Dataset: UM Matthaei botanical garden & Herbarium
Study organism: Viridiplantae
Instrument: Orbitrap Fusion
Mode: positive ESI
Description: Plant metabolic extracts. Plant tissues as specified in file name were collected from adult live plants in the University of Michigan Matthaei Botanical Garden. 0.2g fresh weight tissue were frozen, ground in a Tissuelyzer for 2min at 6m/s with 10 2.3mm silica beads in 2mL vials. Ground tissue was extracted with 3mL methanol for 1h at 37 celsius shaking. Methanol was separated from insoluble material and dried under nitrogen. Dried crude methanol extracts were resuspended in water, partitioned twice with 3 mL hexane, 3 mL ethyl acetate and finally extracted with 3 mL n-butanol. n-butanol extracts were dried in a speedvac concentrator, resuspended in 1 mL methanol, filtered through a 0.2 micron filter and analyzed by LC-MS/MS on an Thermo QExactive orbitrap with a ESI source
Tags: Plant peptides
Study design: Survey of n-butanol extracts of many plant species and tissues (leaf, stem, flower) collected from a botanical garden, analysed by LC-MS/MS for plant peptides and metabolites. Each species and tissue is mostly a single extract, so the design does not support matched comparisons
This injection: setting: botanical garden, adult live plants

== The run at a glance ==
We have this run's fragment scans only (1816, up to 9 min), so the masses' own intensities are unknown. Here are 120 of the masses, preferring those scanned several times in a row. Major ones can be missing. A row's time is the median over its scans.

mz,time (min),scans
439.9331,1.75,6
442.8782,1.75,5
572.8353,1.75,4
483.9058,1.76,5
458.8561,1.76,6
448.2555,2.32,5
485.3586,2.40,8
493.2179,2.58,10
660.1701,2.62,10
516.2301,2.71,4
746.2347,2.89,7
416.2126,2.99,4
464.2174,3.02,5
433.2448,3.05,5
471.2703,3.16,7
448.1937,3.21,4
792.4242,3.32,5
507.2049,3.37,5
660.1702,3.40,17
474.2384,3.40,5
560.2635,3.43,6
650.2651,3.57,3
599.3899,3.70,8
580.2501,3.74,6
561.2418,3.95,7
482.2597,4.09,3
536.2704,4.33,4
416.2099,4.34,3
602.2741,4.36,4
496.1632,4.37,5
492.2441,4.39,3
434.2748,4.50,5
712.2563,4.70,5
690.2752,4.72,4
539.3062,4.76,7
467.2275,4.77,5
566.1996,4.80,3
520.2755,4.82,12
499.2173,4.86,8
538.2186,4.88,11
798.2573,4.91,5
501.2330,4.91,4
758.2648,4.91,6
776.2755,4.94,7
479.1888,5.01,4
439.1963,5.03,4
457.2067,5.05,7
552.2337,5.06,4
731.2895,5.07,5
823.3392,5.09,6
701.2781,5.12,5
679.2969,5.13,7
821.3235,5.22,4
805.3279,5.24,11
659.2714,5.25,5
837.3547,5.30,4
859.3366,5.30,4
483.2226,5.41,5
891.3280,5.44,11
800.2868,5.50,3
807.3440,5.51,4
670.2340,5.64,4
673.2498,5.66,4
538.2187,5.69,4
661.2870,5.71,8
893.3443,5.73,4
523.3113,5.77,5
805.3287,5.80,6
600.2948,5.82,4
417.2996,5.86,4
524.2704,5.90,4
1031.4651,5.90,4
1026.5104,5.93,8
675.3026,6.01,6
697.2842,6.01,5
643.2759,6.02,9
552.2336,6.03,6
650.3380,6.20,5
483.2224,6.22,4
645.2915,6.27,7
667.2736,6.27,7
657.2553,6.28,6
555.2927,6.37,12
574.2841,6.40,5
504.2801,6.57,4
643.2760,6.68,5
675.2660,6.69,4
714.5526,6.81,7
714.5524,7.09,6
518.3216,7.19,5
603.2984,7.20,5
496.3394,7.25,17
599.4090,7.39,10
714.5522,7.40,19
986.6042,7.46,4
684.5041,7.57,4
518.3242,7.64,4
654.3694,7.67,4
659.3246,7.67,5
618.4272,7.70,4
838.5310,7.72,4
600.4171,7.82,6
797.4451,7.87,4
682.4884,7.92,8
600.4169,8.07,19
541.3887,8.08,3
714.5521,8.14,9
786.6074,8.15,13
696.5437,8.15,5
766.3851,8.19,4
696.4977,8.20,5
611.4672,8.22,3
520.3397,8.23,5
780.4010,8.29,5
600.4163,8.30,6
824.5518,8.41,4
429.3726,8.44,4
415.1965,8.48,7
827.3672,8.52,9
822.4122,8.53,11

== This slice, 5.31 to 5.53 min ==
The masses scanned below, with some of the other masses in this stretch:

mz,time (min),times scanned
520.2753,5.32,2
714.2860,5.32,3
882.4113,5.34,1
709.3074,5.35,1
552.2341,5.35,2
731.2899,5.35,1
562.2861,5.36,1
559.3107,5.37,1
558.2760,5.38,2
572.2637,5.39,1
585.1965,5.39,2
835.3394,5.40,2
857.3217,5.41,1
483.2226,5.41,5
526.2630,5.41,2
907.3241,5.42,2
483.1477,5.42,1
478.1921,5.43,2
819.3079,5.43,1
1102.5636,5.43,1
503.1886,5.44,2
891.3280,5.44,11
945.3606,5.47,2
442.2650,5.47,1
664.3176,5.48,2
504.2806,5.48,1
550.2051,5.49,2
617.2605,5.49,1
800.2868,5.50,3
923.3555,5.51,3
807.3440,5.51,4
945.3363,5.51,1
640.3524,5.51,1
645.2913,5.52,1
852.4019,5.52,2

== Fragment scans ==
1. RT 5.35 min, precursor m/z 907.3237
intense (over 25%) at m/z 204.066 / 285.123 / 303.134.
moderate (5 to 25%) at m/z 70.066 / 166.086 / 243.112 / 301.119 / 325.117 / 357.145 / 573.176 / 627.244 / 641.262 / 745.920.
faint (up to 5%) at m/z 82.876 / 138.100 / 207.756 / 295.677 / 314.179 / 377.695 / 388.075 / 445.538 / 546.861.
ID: Fragment formulas: 303.134 C16H19N2O4+, 285.123 C16H17N2O3+, 204.066 C11H10NO3+. C44H51N4O17+; most likely C44H50N4O17 as [M+H]+. No structure assigned. (p = 0.85) Class: Tetrapyrroles and derivatives.

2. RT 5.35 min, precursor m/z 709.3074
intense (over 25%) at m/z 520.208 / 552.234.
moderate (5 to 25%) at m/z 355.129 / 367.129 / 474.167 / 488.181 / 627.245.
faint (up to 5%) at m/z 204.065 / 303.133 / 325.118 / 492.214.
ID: The ion is C35H49O15+. A better scan would help confirm this. Much of the strong signal is not assigned to this ion.

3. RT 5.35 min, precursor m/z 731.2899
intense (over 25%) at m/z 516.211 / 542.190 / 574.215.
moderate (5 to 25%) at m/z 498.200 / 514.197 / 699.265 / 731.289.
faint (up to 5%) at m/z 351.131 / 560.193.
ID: The ion is C35H48NaO15+. This ion alone may not settle the call. Much of the strong signal is not assigned to this ion.

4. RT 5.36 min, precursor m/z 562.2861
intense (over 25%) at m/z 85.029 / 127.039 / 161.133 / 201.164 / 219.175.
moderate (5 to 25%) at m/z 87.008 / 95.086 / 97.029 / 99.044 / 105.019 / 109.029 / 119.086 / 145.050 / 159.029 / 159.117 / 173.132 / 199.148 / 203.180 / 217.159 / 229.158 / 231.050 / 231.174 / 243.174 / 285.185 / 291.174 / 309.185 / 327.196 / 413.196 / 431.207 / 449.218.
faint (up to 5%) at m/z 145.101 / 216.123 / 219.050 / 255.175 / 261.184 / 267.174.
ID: Fragments: 219.175 C15H23O+, 201.164 C15H21+, 161.133 C12H17+, 127.039 C6H7O3+. C26H44NO12+; most likely C26H40O12 as [M+NH4]+. No structure assigned. (p = 0.99)

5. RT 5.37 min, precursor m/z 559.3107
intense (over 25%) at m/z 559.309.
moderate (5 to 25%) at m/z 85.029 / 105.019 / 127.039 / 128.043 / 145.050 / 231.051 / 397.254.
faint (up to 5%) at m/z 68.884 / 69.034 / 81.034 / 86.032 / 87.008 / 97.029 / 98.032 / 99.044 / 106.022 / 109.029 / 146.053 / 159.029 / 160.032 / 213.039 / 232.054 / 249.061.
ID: Peaks explained: 231.051 C9H11O7+, 145.050 C6H9O4+, 127.039 C6H7O3+, 105.019 C3H5O4+, 97.029 C5H5O2+, 85.029 C4H5O2+. Ion formula probably C28H47O11+. (p = 0.51)

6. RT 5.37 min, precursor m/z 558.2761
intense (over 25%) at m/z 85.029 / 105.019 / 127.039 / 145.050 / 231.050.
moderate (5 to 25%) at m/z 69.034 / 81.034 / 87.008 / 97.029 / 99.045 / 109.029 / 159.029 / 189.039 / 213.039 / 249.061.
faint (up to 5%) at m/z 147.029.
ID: Fragment formulas: 145.050 C6H9O4+, 127.039 C6H7O3+, 105.019 C3H5O4+, 85.029 C4H5O2+. C23H44NO14+; most likely C23H40O14 as [M+NH4]+. No structure assigned. (p = 0.98)

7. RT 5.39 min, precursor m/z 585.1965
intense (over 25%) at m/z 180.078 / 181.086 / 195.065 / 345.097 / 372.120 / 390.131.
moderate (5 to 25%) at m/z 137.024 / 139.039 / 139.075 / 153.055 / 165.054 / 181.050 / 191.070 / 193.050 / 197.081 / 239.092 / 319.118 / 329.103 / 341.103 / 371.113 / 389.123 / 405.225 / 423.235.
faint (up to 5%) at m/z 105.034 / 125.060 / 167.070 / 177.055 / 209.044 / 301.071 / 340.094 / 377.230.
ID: Assigned product ions: 345.097 C18H17O7+, 329.103 C18H17O6+, 195.065 C10H11O4+, 191.070 C11H11O3+, 181.086 C10H13O3+, 139.075 C8H11O2+. C30H33O12+; most likely C30H32O12 as [M+H]+. No structure assigned. (p = 0.75)

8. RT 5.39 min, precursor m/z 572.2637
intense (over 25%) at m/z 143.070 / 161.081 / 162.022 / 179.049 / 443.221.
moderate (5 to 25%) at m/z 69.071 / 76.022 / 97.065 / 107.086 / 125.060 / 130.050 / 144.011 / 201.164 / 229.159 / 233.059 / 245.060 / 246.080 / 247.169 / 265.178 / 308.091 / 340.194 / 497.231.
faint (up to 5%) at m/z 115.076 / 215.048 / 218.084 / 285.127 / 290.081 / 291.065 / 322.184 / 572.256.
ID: Assigned product ions: 162.022 C5H8NO3S+, 161.081 C7H13O4+, 143.070 C7H11O3+. C26H42N3O9S+; most likely C26H41N3O9S as [M+H]+. No structure assigned. (p = 0.84). Class: Carboxylic acids and derivatives.
Ranked candidates for C26H41N3O9S [M+H]+:
CCCC=CC=CC(CC(=O)CCCCCC(=O)O)SCC(NC(=O)CCC(N)C(=O)O)C(=O)NCC(=O)O (in silico): 0.14
not listed: 0.86

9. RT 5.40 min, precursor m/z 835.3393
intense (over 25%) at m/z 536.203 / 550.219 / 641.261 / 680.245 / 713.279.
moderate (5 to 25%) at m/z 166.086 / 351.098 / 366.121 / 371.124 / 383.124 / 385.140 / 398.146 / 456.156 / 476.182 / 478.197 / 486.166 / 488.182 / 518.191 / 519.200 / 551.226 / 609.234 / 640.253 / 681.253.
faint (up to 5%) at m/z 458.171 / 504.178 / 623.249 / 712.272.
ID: Fragments: 680.245 C34H38N3O12+, 550.219 C29H32N3O8+, 536.203 C28H30N3O8+, 383.124 C20H19N2O6+. Ion formula probably C42H51N4O14+. (p = 0.76)

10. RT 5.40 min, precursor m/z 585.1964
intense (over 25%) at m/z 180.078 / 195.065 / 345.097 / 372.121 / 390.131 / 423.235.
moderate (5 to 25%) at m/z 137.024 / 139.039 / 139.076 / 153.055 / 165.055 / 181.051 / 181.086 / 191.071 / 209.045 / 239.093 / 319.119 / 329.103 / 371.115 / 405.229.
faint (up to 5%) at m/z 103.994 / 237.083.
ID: Peaks explained: 345.097 C18H17O7+, 195.065 C10H11O4+. C30H33O12+; most likely C30H32O12 as [M+H]+. No structure assigned. (p = 0.75)

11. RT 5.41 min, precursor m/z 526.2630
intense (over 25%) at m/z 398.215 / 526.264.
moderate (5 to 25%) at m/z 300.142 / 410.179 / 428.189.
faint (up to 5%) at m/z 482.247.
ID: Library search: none. Ranked ion formulas (unconfirmed): C24H41NNaO10+, score 0.14.

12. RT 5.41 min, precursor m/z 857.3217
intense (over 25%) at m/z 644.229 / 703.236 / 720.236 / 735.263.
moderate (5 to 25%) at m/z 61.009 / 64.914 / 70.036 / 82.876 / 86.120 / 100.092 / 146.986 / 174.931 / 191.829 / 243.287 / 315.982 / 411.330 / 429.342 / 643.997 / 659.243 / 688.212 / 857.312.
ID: Ion formula probably C42H50N4NaO14+. This ion alone may not settle the call. (p = 0.75)

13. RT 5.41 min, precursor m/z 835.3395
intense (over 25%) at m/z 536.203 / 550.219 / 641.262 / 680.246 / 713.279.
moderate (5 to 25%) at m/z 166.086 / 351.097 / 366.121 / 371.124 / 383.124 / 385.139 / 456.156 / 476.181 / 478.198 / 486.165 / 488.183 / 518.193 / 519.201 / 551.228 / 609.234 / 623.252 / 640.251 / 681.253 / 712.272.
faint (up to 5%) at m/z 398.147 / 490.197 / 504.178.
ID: Assigned product ions: 680.246 C34H38N3O12+, 550.219 C29H32N3O8+, 536.203 C28H30N3O8+. Ion formula probably C42H51N4O14+. (p = 0.76)

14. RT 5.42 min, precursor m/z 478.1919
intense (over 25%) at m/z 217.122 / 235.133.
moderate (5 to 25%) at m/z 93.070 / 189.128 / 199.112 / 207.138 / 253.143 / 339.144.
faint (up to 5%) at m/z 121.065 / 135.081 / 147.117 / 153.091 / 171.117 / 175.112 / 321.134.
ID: Assigned ions: 339.144 C17H23O7+, 253.143 C14H21O4+, 235.133 C14H19O3+, 217.122 C14H17O2+, 207.138 C13H19O2+, 189.128 C13H17O+. Ion formula probably C20H32NO12+. (p = 0.68)

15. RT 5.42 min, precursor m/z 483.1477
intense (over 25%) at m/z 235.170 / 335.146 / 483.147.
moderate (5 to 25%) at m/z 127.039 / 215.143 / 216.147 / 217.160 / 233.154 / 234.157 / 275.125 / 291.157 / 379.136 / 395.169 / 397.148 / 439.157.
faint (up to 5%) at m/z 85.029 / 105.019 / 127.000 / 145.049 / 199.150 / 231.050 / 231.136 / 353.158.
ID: Fragment formulas: 439.157 C19H28NaO10+, 379.136 C17H24NaO8+, 335.146 C16H24NaO6+, 235.170 C15H23O2+, 233.154 C15H21O2+, 217.160 C15H21O+. Ion formula probably C20H28NaO12+. (p = 0.59)

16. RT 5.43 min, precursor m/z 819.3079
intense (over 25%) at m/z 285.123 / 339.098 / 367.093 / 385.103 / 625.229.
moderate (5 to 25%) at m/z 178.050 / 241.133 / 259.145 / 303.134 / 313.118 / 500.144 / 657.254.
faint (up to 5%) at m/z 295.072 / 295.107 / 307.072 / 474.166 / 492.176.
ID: Ion formula probably C41H47N4O14+. This ion alone may not settle the call. (p = 0.64)

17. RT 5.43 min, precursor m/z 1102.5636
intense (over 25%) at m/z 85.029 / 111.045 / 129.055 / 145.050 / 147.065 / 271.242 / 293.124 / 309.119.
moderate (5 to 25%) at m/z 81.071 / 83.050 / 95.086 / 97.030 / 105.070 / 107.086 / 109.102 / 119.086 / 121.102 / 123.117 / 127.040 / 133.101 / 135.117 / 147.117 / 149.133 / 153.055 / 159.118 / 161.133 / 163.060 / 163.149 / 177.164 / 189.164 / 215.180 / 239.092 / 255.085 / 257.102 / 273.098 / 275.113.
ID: Assigned ions: 271.242 C20H31+, 147.065 C6H11O4+, 129.055 C6H9O3+, 85.029 C4H5O2+. [M+NH4]+ of Capsianoside ii (C50H84O25); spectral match. C=CC(C)(CCC=C(C)CCC=C(C)CCC=C(C)COC1OC(C)C(O)C(OC2OC(COC3OC(C)C(O)C(O)C3O)C(O)C(O)C2O)C1O)OC1OC(CO)C(O)C(O)C1OC1OC(CO)C(O)C(O)C1O No standard was run, so an isomer is possible. Class: Prenol lipids.

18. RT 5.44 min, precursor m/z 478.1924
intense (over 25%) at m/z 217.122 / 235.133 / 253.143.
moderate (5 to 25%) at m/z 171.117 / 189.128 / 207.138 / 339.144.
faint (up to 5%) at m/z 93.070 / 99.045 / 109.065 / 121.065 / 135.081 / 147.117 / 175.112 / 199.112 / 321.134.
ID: Ion formula probably C20H32NO12+. (p = 0.68)

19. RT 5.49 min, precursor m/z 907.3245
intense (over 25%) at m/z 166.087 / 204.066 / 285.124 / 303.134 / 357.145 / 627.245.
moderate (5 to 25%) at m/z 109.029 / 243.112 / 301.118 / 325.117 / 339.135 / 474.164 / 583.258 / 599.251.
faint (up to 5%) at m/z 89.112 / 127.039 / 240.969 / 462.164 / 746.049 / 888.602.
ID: Assigned ions: 303.134 C16H19N2O4+, 285.124 C16H17N2O3+. C44H51N4O17+; most likely C44H50N4O17 as [M+H]+. No structure assigned. (p = 0.87) Class: Tetrapyrroles and derivatives.

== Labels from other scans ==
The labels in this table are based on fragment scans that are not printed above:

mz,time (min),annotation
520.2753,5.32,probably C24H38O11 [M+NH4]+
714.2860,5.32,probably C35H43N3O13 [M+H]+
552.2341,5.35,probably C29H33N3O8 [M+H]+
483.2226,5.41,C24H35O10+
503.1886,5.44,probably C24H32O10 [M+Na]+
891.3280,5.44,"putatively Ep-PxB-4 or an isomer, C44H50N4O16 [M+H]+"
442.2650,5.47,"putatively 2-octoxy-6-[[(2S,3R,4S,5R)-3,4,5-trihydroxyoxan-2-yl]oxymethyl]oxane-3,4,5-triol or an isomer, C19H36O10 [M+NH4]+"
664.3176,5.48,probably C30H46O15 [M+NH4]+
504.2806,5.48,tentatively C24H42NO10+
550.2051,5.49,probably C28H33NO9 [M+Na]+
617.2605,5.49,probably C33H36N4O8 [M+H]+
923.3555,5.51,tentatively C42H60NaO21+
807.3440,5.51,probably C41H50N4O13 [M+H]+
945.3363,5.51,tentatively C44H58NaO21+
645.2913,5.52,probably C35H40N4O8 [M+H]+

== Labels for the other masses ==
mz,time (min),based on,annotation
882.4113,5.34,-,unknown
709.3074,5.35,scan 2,probably C35H49O15+ (the spectrum may be mixed)
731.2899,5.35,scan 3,probably C35H48NaO15+ (the spectrum may be mixed)
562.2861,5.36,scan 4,probably C26H40O12 [M+NH4]+
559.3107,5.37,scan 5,tentatively C28H47O11+
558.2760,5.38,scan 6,probably C23H40O14 [M+NH4]+
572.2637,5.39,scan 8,probably C26H41N3O9S [M+H]+
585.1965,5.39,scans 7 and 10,probably C30H32O12 [M+H]+
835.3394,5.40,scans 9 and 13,tentatively C42H51N4O14+
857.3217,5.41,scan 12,tentatively C42H50N4NaO14+
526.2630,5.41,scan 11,unknown
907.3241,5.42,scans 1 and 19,probably C44H50N4O17 [M+H]+
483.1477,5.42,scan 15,tentatively C20H28NaO12+
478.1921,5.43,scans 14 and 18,tentatively C20H32NO12+
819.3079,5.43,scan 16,tentatively C41H47N4O14+
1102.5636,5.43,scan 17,"putatively Capsianoside ii or an isomer, C50H84O25 [M+NH4]+"
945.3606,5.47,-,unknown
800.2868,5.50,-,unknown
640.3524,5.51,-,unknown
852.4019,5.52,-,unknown